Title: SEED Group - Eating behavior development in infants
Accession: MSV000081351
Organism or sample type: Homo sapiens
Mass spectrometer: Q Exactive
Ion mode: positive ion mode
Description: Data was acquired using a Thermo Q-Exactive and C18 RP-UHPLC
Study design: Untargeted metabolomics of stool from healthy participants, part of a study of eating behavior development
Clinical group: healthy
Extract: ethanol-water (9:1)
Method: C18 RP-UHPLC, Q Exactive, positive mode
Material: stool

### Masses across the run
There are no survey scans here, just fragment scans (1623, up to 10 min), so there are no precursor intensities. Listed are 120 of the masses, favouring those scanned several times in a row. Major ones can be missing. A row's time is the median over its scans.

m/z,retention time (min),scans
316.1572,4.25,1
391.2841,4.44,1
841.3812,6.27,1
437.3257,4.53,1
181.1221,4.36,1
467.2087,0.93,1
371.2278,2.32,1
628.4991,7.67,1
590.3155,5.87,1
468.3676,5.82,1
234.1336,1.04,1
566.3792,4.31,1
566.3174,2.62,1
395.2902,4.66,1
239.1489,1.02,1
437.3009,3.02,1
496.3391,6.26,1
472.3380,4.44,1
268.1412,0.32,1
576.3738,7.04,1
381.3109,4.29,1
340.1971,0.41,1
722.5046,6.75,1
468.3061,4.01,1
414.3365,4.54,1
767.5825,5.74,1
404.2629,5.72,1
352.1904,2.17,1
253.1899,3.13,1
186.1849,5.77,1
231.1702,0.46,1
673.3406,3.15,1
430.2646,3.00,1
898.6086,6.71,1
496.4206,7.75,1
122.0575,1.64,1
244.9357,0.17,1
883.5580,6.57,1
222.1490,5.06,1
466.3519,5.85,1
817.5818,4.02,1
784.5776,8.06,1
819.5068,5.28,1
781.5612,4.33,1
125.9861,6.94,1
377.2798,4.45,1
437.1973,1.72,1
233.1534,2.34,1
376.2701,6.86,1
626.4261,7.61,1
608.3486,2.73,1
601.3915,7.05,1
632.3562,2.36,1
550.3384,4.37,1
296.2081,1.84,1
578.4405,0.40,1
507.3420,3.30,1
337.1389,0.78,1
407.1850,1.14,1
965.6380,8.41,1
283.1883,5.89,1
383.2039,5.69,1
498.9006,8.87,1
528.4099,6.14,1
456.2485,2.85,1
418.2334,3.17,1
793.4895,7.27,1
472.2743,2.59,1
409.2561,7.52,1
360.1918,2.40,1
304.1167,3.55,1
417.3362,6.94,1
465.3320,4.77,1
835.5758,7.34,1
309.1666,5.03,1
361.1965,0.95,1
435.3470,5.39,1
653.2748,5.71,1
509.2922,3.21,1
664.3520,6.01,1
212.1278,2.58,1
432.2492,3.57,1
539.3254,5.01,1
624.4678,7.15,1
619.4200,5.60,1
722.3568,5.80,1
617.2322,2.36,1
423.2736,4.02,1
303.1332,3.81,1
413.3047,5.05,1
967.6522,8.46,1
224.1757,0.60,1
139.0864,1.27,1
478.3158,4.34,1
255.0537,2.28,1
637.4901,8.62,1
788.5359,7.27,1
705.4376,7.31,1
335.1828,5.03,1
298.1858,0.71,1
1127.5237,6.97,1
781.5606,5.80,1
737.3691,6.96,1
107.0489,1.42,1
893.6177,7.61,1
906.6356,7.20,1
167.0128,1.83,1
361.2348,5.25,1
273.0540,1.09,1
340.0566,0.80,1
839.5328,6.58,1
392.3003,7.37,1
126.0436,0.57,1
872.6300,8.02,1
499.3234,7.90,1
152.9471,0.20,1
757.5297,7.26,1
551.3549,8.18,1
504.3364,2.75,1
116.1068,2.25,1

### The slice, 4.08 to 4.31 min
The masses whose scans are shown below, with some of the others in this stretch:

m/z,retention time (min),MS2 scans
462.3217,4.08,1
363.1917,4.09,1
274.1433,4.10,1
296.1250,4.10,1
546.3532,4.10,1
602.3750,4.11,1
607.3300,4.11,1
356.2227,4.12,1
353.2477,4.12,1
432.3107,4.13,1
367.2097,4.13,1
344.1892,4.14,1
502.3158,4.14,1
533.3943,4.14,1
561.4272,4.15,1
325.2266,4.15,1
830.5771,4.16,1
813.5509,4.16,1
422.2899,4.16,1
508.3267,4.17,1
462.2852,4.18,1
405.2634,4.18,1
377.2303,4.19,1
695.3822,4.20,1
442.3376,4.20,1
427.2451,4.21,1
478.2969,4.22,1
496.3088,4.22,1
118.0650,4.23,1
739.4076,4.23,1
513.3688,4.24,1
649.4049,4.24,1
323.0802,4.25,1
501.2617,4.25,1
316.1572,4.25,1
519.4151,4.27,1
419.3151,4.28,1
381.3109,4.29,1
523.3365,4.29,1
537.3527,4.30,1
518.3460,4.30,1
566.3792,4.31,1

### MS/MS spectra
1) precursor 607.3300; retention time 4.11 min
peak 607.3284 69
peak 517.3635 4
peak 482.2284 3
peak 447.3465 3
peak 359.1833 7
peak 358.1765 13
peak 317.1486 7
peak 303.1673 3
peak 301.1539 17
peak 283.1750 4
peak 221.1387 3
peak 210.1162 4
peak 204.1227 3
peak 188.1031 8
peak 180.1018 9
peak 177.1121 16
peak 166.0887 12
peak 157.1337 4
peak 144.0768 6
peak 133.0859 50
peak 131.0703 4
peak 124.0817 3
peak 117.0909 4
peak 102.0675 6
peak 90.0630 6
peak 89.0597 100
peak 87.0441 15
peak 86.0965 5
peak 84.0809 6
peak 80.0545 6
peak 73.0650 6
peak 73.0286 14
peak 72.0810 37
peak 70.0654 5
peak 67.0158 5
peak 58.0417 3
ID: Fragments with one fitting formula: 144.0768 C5H10N3O2+, 133.0859 C6H13O3+, 89.0597 C4H9O2+, 87.0441 C4H7O2+, 84.0809 C5H10N+, 73.0650 C4H9O+, 73.0286 C3H5O2+, 72.0810 C4H10N+. Possible markers: 133.0859 (polyethylene glycol unit), 89.0597 (polyethylene glycol unit). Formula: undetermined. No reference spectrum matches.

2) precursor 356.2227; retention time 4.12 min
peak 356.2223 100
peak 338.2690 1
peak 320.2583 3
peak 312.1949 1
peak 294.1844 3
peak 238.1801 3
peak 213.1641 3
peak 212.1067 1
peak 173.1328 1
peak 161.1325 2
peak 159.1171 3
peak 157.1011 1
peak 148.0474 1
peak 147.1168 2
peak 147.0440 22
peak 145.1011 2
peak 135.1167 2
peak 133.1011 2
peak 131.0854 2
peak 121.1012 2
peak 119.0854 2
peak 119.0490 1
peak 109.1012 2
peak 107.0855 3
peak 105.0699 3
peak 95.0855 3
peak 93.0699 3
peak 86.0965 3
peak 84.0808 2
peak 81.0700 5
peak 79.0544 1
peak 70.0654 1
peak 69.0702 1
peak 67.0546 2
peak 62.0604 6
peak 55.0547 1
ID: Tentative composition C22H30NO3+. The call may need more than this one scan. Confidence 0.66.
Annotated peaks:
356.2223: C22H30NO3+ (precursor)
312.1949: C20H26NO2+ loss of C2H4O
294.1844: C20H24NO+ loss of C2H6O2
238.1801: C14H24NO2+
213.1641: C16H21+
212.1067: C14H14NO+
173.1328: C13H17+
161.1325: C12H17+
159.1171: C12H15+
157.1011: C12H13+
147.1168: C11H15+
147.0440: C9H7O2+
145.1011: C11H13+
135.1167: C10H15+
133.1011: C10H13+
131.0854: C10H11+
121.1012: C9H13+
119.0854: C9H11+
119.0490: C8H7O+
109.1012: C8H13+
107.0855: C8H11+
105.0699: C8H9+
95.0855: C7H11+
93.0699: C7H9+
86.0965: C5H12N+
84.0808: C5H10N+
81.0700: C6H9+
79.0544: C6H7+
70.0654: C4H8N+
69.0702: C5H9+
67.0546: C5H7+
62.0604: C2H8NO+
55.0547: C4H7+

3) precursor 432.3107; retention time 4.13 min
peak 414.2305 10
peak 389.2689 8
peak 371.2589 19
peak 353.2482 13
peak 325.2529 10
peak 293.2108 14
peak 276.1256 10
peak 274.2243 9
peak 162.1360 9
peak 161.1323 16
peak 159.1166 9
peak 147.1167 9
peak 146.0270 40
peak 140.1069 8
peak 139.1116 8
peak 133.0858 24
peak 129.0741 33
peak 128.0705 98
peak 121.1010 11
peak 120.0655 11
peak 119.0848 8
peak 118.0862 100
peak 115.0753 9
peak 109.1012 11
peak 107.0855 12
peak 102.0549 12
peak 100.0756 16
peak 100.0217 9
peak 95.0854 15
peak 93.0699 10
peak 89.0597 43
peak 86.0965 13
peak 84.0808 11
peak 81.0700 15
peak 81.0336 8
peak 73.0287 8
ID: Tentative composition C26H42NO4+. Confidence 0.69.
Annotated peaks:
389.2689: C24H37O4+ loss of C2H5N
371.2589: C24H35O3+ loss of C2H7NO
353.2482: C24H33O2+
325.2529: C23H33O+
293.2108: C18H29O3+
161.1323: C12H17+
159.1166: C12H15+
147.1167: C11H15+
140.1069: C8H14NO+
139.1116: C9H15O+
128.0705: C6H10NO2+
121.1010: C9H13+
120.0655: C4H10NO3+
119.0848: C9H11+
118.0862: C5H12NO2+
115.0753: C6H11O2+
109.1012: C8H13+
107.0855: C8H11+
102.0549: C4H8NO2+
100.0756: C5H10NO+
95.0854: C7H11+
93.0699: C7H9+
86.0965: C5H12N+
84.0808: C5H10N+
81.0700: C6H9+
81.0336: C5H5O+
73.0287: C3H5O2+

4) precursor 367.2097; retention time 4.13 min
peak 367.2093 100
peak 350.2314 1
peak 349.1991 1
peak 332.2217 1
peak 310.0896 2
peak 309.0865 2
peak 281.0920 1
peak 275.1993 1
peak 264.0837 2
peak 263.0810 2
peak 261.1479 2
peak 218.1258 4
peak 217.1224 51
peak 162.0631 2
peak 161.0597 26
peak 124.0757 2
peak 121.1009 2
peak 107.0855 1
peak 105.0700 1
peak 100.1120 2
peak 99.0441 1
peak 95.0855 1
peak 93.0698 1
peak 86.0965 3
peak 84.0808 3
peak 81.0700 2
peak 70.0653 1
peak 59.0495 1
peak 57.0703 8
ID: Tentative composition C20H31O6+. A better scan would help confirm this. Confidence 0.65.
Annotated peaks:
367.2093: C20H31O6+ (precursor)
261.1479: C16H21O3+
217.1224: C14H17O2+
161.0597: C10H9O2+
57.0703: C4H9+

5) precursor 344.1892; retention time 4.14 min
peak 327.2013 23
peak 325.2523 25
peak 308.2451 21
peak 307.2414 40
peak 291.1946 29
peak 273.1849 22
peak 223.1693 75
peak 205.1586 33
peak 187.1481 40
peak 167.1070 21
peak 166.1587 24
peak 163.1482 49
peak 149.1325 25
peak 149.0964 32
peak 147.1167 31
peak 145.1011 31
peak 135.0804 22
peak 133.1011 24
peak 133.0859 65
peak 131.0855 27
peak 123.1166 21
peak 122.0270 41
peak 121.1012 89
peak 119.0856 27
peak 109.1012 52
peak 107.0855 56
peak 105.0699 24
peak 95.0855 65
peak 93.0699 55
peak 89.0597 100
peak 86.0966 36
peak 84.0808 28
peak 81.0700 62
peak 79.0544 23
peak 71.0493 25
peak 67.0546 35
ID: Tentative composition C17H30NO4S+. Confidence 0.76.
Annotated peaks:
223.1693: C14H23O2+
205.1586: C14H21O+
187.1481: C14H19+
167.1070: C10H15O2+
166.1587: C11H20N+
163.1482: C12H19+
149.1325: C11H17+
149.0964: C10H13O+
147.1167: C11H15+
145.1011: C11H13+
135.0804: C9H11O+
133.1011: C10H13+
131.0855: C10H11+
123.1166: C9H15+
122.0270: C3H8NO2S+
121.1012: C9H13+
119.0856: C9H11+
109.1012: C8H13+
107.0855: C8H11+
105.0699: C8H9+
95.0855: C7H11+
93.0699: C7H9+
86.0966: C5H12N+
84.0808: C5H10N+
81.0700: C6H9+
79.0544: C6H7+
71.0493: C4H7O+
67.0546: C5H7+

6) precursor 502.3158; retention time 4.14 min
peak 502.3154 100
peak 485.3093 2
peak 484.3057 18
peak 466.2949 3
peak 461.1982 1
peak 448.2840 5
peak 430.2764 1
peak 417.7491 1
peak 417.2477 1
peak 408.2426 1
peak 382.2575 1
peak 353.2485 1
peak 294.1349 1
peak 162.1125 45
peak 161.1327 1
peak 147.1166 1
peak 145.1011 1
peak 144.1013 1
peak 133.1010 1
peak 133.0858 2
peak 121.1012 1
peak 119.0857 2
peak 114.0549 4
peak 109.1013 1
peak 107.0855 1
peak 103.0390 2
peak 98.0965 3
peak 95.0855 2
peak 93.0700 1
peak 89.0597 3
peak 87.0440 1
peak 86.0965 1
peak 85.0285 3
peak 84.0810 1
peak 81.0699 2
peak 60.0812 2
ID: Composition C29H44NO6+; not identified further. Confidence 0.97.
Annotated peaks:
502.3154: C29H44NO6+ (precursor)
484.3057: C29H42NO5+ loss of H2O
466.2949: C29H40NO4+ loss of 2 H2O
448.2840: C29H38NO3+ loss of 3 H2O
162.1125: C7H16NO3+
119.0857: C9H11+
114.0549: C5H8NO2+
98.0965: C6H12N+
95.0855: C7H11+
85.0285: C4H5O2+
81.0699: C6H9+
60.0812: C3H10N+

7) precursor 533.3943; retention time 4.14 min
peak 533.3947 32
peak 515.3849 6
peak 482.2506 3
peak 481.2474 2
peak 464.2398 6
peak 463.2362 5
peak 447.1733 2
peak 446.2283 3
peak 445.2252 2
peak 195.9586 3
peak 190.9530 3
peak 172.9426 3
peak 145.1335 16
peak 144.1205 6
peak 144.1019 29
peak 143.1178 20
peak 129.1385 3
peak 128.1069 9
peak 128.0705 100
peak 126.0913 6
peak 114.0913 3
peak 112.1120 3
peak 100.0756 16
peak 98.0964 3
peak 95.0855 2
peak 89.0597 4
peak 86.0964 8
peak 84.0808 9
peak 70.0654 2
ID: Tentative composition C31H53N2O5+. Confidence 0.84.
Ranked candidates for C31H52N2O5 [M+H]+:
Sannastatin, CNC1C(O)CC(OC2CC=C(C)CC(C)(O)C(C)C=CCCC(C)CNC(=O)C=CC=CC2C)OC1C: 39%
none of these: 61%
Annotated peaks:
533.3947: C31H53N2O5+ (precursor)
515.3849: C31H51N2O4+ loss of H2O
145.1335: C7H17N2O+
144.1019: C7H14NO2+
143.1178: C7H15N2O+
128.1069: C7H14NO+
128.0705: C6H10NO2+
126.0913: C7H12NO+
100.0756: C5H10NO+
86.0964: C5H12N+
84.0808: C5H10N+

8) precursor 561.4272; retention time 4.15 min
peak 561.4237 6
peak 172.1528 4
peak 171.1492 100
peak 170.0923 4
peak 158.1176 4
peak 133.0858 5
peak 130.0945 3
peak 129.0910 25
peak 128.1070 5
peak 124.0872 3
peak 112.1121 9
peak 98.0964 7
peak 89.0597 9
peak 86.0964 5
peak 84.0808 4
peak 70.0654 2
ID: Fragments with one fitting formula: 171.1492 C9H19N2O+, 129.0910 C7H13O2+, 128.1070 C7H14NO+, 112.1121 C7H14N+, 98.0964 C6H12N+, 89.0597 C4H9O2+. Tentative formulas, best first: C33H57N2O5+, score 0.18. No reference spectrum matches.

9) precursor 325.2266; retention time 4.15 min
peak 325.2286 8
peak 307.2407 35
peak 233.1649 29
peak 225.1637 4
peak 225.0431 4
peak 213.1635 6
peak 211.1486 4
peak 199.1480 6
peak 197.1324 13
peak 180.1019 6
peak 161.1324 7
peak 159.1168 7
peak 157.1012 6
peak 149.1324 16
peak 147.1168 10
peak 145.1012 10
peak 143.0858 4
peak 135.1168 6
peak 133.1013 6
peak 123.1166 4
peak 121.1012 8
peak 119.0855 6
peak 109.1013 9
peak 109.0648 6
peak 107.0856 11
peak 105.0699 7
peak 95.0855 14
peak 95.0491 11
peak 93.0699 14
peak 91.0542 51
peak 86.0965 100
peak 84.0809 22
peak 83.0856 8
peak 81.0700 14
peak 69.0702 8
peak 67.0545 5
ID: Tentative composition C21H29N2O+. Confidence 0.88. Class: Carboxylic acids and derivatives.
Annotated peaks:
325.2286: C21H29N2O+ (precursor)
233.1649: C14H21N2O+ loss of C7H8
213.1635: C16H21+
211.1486: C16H19+
199.1480: C15H19+
197.1324: C15H17+
161.1324: C12H17+
159.1168: C12H15+
157.1012: C12H13+
149.1324: C11H17+
147.1168: C11H15+
145.1012: C11H13+
143.0858: C11H11+
135.1168: C10H15+
133.1013: C10H13+
123.1166: C9H15+
121.1012: C9H13+
119.0855: C9H11+
109.1013: C8H13+
109.0648: C7H9O+
107.0856: C8H11+
105.0699: C8H9+
95.0855: C7H11+
95.0491: C6H7O+
93.0699: C7H9+
91.0542: C7H7+
86.0965: C5H12N+
84.0809: C5H10N+
83.0856: C6H11+
81.0700: C6H9+
69.0702: C5H9+
67.0545: C5H7+

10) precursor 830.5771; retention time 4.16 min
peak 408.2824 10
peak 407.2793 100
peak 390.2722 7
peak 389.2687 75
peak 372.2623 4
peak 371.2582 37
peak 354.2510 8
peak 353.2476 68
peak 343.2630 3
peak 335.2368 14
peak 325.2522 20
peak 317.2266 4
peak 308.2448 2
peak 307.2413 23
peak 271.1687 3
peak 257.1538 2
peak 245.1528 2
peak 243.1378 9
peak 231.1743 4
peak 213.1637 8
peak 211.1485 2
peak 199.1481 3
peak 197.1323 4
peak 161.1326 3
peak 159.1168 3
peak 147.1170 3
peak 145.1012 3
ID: [2M+NH4]+ of C24H38O5, probably 3-alpha-7-beta-12-keto, CC(CCC(=O)O)C1CCC2C3C(O)CC4CC(O)CCC4(C)C3CC(=O)C12C. Another ion of the same compound would help confirm this. Confidence 0.70.
Annotated peaks:
407.2793: C24H39O5+
389.2687: C24H37O4+
371.2582: C24H35O3+
353.2476: C24H33O2+
335.2368: C24H31O+
325.2522: C23H33O+
307.2413: C23H31+
243.1378: C16H19O2+
231.1743: C16H23O+
213.1637: C16H21+
197.1323: C15H17+

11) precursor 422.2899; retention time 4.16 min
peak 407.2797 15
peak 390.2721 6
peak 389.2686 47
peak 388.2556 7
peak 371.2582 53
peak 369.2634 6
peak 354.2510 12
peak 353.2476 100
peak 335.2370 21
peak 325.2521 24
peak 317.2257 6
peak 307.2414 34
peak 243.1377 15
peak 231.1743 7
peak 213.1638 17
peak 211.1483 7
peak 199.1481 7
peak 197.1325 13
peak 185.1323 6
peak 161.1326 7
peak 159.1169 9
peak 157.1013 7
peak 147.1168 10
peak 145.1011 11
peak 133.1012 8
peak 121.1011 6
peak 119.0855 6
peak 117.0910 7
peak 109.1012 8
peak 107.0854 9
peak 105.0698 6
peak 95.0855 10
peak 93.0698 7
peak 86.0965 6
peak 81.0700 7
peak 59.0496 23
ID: Tentative composition C24H40NO5+. A better scan would help confirm this.

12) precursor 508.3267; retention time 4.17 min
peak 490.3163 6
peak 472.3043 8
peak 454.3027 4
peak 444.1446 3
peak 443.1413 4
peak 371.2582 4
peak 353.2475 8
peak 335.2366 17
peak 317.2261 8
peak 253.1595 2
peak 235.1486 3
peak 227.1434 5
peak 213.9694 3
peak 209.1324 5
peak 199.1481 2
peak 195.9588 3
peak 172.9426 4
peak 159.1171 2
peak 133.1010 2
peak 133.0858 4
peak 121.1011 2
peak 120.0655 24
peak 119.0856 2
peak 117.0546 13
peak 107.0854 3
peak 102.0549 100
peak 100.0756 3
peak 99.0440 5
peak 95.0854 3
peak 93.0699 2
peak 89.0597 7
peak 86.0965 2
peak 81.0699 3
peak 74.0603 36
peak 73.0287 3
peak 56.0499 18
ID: Likely formula C28H45NO7 ([M+H]+, ion C28H46NO7+). Confidence 0.89. Class: Steroids and steroid derivatives.
Annotated peaks:
490.3163: C28H44NO6+ loss of H2O
472.3043: C28H42NO5+ loss of 2 H2O
371.2582: C24H35O3+
227.1434: C16H19O+
209.1324: C16H17+
120.0655: C4H10NO3+
117.0546: C5H9O3+
102.0549: C4H8NO2+
99.0440: C5H7O2+
74.0603: C3H8NO+
56.0499: C3H6N+

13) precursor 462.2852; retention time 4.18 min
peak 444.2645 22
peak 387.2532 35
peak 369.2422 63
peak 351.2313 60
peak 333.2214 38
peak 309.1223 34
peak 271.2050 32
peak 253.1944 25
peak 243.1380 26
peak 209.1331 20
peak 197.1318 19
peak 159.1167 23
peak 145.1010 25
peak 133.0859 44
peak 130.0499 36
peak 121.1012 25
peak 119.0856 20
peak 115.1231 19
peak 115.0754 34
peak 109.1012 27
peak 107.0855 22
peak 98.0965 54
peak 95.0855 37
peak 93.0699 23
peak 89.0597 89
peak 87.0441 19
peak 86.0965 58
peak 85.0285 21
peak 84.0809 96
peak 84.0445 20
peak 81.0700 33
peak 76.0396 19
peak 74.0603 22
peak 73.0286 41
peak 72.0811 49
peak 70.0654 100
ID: Mass differences fit C2H5NO2 to 387.2532. Tentative formulas, best first: C26H40NO6+, score 0.86. Under C26H40NO6+: assigned ions: 387.2532 C24H35O4+, 369.2422 C24H33O3+, 351.2313 C24H31O2+, 333.2214 C24H29O+, 271.2050 C19H27O+, 253.1944 C19H25+, 243.1380 C16H19O2+, 209.1331 C16H17+, 197.1318 C15H17+, 159.1167 C12H15+, 145.1010 C11H13+, 130.0499 C5H8NO3+, 121.1012 C9H13+, 119.0856 C9H11+, 115.0754 C6H11O2+, 109.1012 C8H13+, 107.0855 C8H11+, 98.0965 C6H12N+, 95.0855 C7H11+, 93.0699 C7H9+, 87.0441 C4H7O2+, 86.0965 C5H12N+, 85.0285 C4H5O2+, 84.0809 C5H10N+, 84.0445 C4H6NO+, 81.0700 C6H9+, 76.0396 C2H6NO2+, 74.0603 C3H8NO+, 73.0286 C3H5O2+, 72.0811 C4H10N+, 70.0654 C4H8N+. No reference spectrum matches.

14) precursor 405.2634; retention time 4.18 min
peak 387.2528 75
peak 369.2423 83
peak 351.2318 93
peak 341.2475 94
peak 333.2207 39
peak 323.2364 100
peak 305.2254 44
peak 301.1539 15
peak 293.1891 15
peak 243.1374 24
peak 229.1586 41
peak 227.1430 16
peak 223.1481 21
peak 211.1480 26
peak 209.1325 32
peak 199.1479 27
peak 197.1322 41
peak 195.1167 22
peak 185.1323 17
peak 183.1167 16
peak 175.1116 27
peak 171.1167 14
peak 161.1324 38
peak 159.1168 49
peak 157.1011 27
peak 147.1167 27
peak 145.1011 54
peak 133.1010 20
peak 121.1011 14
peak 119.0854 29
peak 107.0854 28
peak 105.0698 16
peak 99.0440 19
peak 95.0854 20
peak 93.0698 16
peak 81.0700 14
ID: Formula C24H36O5, ion [M+H]+. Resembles 3a-7,12-diketo-cholanic-acid (CC(CCC(=O)O)C1CCC2C3C(=O)CC4CC(O)CCC4(C)C3CC(=O)C12C) but not peak for peak; possibly an isomer.
Annotated peaks:
387.2528: C24H35O4+ loss of H2O
369.2423: C24H33O3+ loss of 2 H2O
351.2318: C24H31O2+ loss of 3 H2O
341.2475: C23H33O2+ loss of CH2O2 + H2O
323.2364: C23H31O+
305.2254: C23H29+
243.1374: C16H19O2+
229.1586: C16H21O+
227.1430: C16H19O+
211.1480: C16H19+
209.1325: C16H17+
199.1479: C15H19+
197.1322: C15H17+
195.1167: C15H15+
185.1323: C14H17+
183.1167: C14H15+
171.1167: C13H15+
161.1324: C12H17+
159.1168: C12H15+
157.1011: C12H13+
147.1167: C11H15+
145.1011: C11H13+
133.1010: C10H13+
121.1011: C9H13+
119.0854: C9H11+
107.0854: C8H11+
105.0698: C8H9+
95.0854: C7H11+
93.0698: C7H9+

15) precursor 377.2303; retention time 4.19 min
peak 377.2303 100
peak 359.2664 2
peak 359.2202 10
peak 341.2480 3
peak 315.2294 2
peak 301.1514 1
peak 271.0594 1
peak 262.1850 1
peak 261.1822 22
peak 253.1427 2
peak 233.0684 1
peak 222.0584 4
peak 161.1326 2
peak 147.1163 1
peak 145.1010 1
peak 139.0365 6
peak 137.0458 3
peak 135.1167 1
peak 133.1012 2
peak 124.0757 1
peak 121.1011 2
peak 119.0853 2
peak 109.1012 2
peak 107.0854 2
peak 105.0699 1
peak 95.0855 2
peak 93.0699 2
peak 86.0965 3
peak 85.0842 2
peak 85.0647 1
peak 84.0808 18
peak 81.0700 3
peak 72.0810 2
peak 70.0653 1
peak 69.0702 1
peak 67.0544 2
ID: Mass differences fit H2O to 359.2202. Fragments with one fitting formula: 161.1326 C12H17+, 147.1163 C11H15+, 145.1010 C11H13+, 137.0458 C5H5N4O+, 135.1167 C10H15+, 133.1012 C10H13+, 124.0757 C7H10NO+, 121.1011 C9H13+, 119.0853 C9H11+, 109.1012 C8H13+, 107.0854 C8H11+, 105.0699 C8H9+, 95.0855 C7H11+, 93.0699 C7H9+, 86.0965 C5H12N+, 85.0647 C5H9O+, 84.0808 C5H10N+, 81.0700 C6H9+, 72.0810 C4H10N+, 70.0653 C4H8N+, 69.0702 C5H9+, 67.0544 C5H7+. Possible markers: 86.0965 (leucine or isoleucine immonium), 84.0808 (lysine or pipecolate immonium). Tentative formulas, best first: C18H29N6O3+, score 0.22. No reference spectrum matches.

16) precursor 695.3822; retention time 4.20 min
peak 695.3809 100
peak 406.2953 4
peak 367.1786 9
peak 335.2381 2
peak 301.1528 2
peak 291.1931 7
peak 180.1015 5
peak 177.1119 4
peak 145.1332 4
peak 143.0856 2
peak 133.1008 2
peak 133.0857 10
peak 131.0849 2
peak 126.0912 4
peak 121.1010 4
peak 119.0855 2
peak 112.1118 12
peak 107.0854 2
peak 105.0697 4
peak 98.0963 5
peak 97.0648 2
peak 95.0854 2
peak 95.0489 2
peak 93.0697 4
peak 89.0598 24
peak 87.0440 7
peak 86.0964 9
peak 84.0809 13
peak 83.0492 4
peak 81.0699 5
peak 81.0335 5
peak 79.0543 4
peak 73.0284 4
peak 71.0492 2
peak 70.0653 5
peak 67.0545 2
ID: Fragments with one fitting formula: 145.1332 C7H17N2O+, 143.0856 C11H11+, 133.1008 C10H13+, 133.0857 C6H13O3+, 131.0849 C10H11+, 126.0912 C7H12NO+, 121.1010 C9H13+, 119.0855 C9H11+, 112.1118 C7H14N+, 107.0854 C8H11+, 105.0697 C8H9+, 98.0963 C6H12N+, 97.0648 C6H9O+, 95.0854 C7H11+, 95.0489 C6H7O+, 93.0697 C7H9+, 89.0598 C4H9O2+, 87.0440 C4H7O2+, 86.0964 C5H12N+, 84.0809 C5H10N+, 83.0492 C5H7O+, 81.0699 C6H9+, 81.0335 C5H5O+, 79.0543 C6H7+, 73.0284 C3H5O2+, 71.0492 C4H7O+, 70.0653 C4H8N+, 67.0545 C5H7+. Possible markers: 133.0857 (polyethylene glycol unit), 89.0598 (polyethylene glycol unit), 86.0964 (leucine or isoleucine immonium). Formula: undetermined. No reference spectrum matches.

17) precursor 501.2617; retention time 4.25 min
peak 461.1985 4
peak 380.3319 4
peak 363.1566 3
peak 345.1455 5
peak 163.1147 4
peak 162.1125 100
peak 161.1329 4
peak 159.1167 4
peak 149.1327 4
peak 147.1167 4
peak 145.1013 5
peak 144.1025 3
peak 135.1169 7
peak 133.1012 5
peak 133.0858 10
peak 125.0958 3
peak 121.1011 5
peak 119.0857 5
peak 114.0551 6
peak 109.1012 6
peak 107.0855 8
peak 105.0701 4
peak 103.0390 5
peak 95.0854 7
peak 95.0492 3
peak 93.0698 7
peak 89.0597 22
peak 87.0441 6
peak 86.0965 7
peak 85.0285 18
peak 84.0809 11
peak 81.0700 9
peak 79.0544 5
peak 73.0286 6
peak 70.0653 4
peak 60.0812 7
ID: Fragments with one fitting formula: 162.1125 C7H16NO3+, 135.1169 C10H15+, 133.1012 C10H13+, 133.0858 C6H13O3+, 114.0551 C5H8NO2+, 109.1012 C8H13+, 107.0855 C8H11+, 95.0854 C7H11+, 93.0698 C7H9+, 89.0597 C4H9O2+, 87.0441 C4H7O2+, 86.0965 C5H12N+, 85.0285 C4H5O2+, 84.0809 C5H10N+, 81.0700 C6H9+, 79.0544 C6H7+, 73.0286 C3H5O2+, 60.0812 C3H10N+. Possible markers: 89.0597 (polyethylene glycol unit), 85.0285 (the acylcarnitine marker). Tentative formulas, best first: C24H41N2O7S+, score 0.12. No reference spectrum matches.

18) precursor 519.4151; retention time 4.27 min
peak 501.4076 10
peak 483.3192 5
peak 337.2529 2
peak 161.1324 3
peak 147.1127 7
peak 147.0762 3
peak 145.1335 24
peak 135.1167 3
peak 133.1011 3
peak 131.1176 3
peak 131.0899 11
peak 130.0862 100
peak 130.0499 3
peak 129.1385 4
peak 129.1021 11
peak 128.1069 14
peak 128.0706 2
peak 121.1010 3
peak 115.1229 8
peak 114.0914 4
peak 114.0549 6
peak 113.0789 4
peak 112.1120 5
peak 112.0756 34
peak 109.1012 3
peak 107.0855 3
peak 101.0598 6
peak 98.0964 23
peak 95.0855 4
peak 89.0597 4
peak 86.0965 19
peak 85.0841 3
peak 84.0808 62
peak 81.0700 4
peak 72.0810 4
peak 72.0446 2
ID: Likely formula C31H54N2O4 ([M+H]+, ion C31H55N2O4+). Confidence 0.83.
Ranked candidates for C31H54N2O4 [M+H]+:
CC(=O)NCCCCCNC1CCC2(C)C(C1)CC(O)C1C2CCC2(C)C(C(C)CCC(=O)O)CCC12: 16%
COC1CCC2(C)C(CCC3C2CCC2(C)C(C(C)CCC(=O)NC(CCCCN)C(=O)O)CCC32)C1 (in silico): 6%
none of these: 78%
Annotated peaks:
147.1127: C6H15N2O2+
145.1335: C7H17N2O+
130.0862: C6H12NO2+
129.1385: C7H17N2+
129.1021: C6H13N2O+
128.1069: C7H14NO+
115.1229: C6H15N2+
114.0549: C5H8NO2+
112.1120: C7H14N+
112.0756: C6H10NO+
101.0598: C5H9O2+
98.0964: C6H12N+
86.0965: C5H12N+
84.0808: C5H10N+

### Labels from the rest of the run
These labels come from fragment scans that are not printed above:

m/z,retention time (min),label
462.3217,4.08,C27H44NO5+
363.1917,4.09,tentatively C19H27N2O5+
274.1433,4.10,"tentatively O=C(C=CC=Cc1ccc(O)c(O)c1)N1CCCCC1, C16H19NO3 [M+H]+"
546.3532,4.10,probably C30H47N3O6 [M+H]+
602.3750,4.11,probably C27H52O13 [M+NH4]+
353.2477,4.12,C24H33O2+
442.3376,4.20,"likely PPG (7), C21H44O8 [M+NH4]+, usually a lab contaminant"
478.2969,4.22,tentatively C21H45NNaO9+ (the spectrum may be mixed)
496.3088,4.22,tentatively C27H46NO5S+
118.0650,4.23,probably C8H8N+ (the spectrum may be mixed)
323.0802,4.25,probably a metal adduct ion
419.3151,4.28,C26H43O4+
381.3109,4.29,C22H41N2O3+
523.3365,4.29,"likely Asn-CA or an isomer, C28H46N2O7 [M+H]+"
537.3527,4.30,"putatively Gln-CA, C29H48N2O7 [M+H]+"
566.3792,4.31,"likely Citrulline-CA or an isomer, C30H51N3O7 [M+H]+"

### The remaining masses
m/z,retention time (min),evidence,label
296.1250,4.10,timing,probably [M+Na]+ of the molecule that gives 274.1433 (tentatively O=C(C=CC=Cc1ccc(O)c(O)c1)N1CCCCC1)
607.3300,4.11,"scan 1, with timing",probably [M+Na]+ of the molecule that gives 602.3750 (C27H52O13)
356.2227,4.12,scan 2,tentatively C22H30NO3+
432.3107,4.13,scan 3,tentatively C26H42NO4+
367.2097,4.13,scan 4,tentatively C20H31O6+
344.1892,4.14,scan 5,tentatively C17H30NO4S+
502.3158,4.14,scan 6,C29H44NO6+
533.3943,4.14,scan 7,tentatively C31H53N2O5+
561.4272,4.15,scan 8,not assigned
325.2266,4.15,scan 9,tentatively C21H29N2O+
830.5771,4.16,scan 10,"likely 3-alpha-7-beta-12-keto, C24H38O5 [2M+NH4]+"
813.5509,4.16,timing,probably [2M+H]+ of the molecule that gives 830.5771 (likely 3-alpha-7-beta-12-keto)
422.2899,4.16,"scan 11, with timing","probably [M+NH4]+ of the molecule that gives 405.2634 (tentatively 3a-7,12-diketo-cholanic-acid or an isomer)"
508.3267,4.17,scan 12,probably C28H45NO7 [M+H]+
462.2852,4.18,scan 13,not assigned
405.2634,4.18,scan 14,"tentatively 3a-7,12-diketo-cholanic-acid or an isomer, C24H36O5 [M+H]+"
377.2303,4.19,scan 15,not assigned
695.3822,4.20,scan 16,not assigned
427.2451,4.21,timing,"probably [M+Na]+ of the molecule that gives 405.2634 (tentatively 3a-7,12-diketo-cholanic-acid or an isomer)"
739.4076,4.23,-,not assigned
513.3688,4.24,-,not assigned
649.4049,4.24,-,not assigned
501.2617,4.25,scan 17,not assigned
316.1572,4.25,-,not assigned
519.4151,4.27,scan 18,probably C31H54N2O4 [M+H]+
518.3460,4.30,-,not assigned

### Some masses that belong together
- At 4.10 min, 2 masses probably come from one molecule, tentatively O=C(C=CC=Cc1ccc(O)c(O)c1)N1CCCCC1 (C16H19NO3): 274.1433 [M+H]+ and 296.1250 [M+Na]+.
- At 4.11 min, 2 masses probably come from one molecule, C27H52O13: 602.3750 [M+NH4]+ and 607.3300 [M+Na]+.
- At 4.16 min, 2 masses probably come from one molecule, likely 3-alpha-7-beta-12-keto (C24H38O5): 830.5771 [2M+NH4]+ and 813.5509 [2M+H]+.
- At 4.18 min, 3 masses probably come from one molecule, tentatively 3a-7,12-diketo-cholanic-acid or an isomer (C24H36O5): 405.2634 [M+H]+, 427.2451 [M+Na]+ and 422.2899 [M+NH4]+.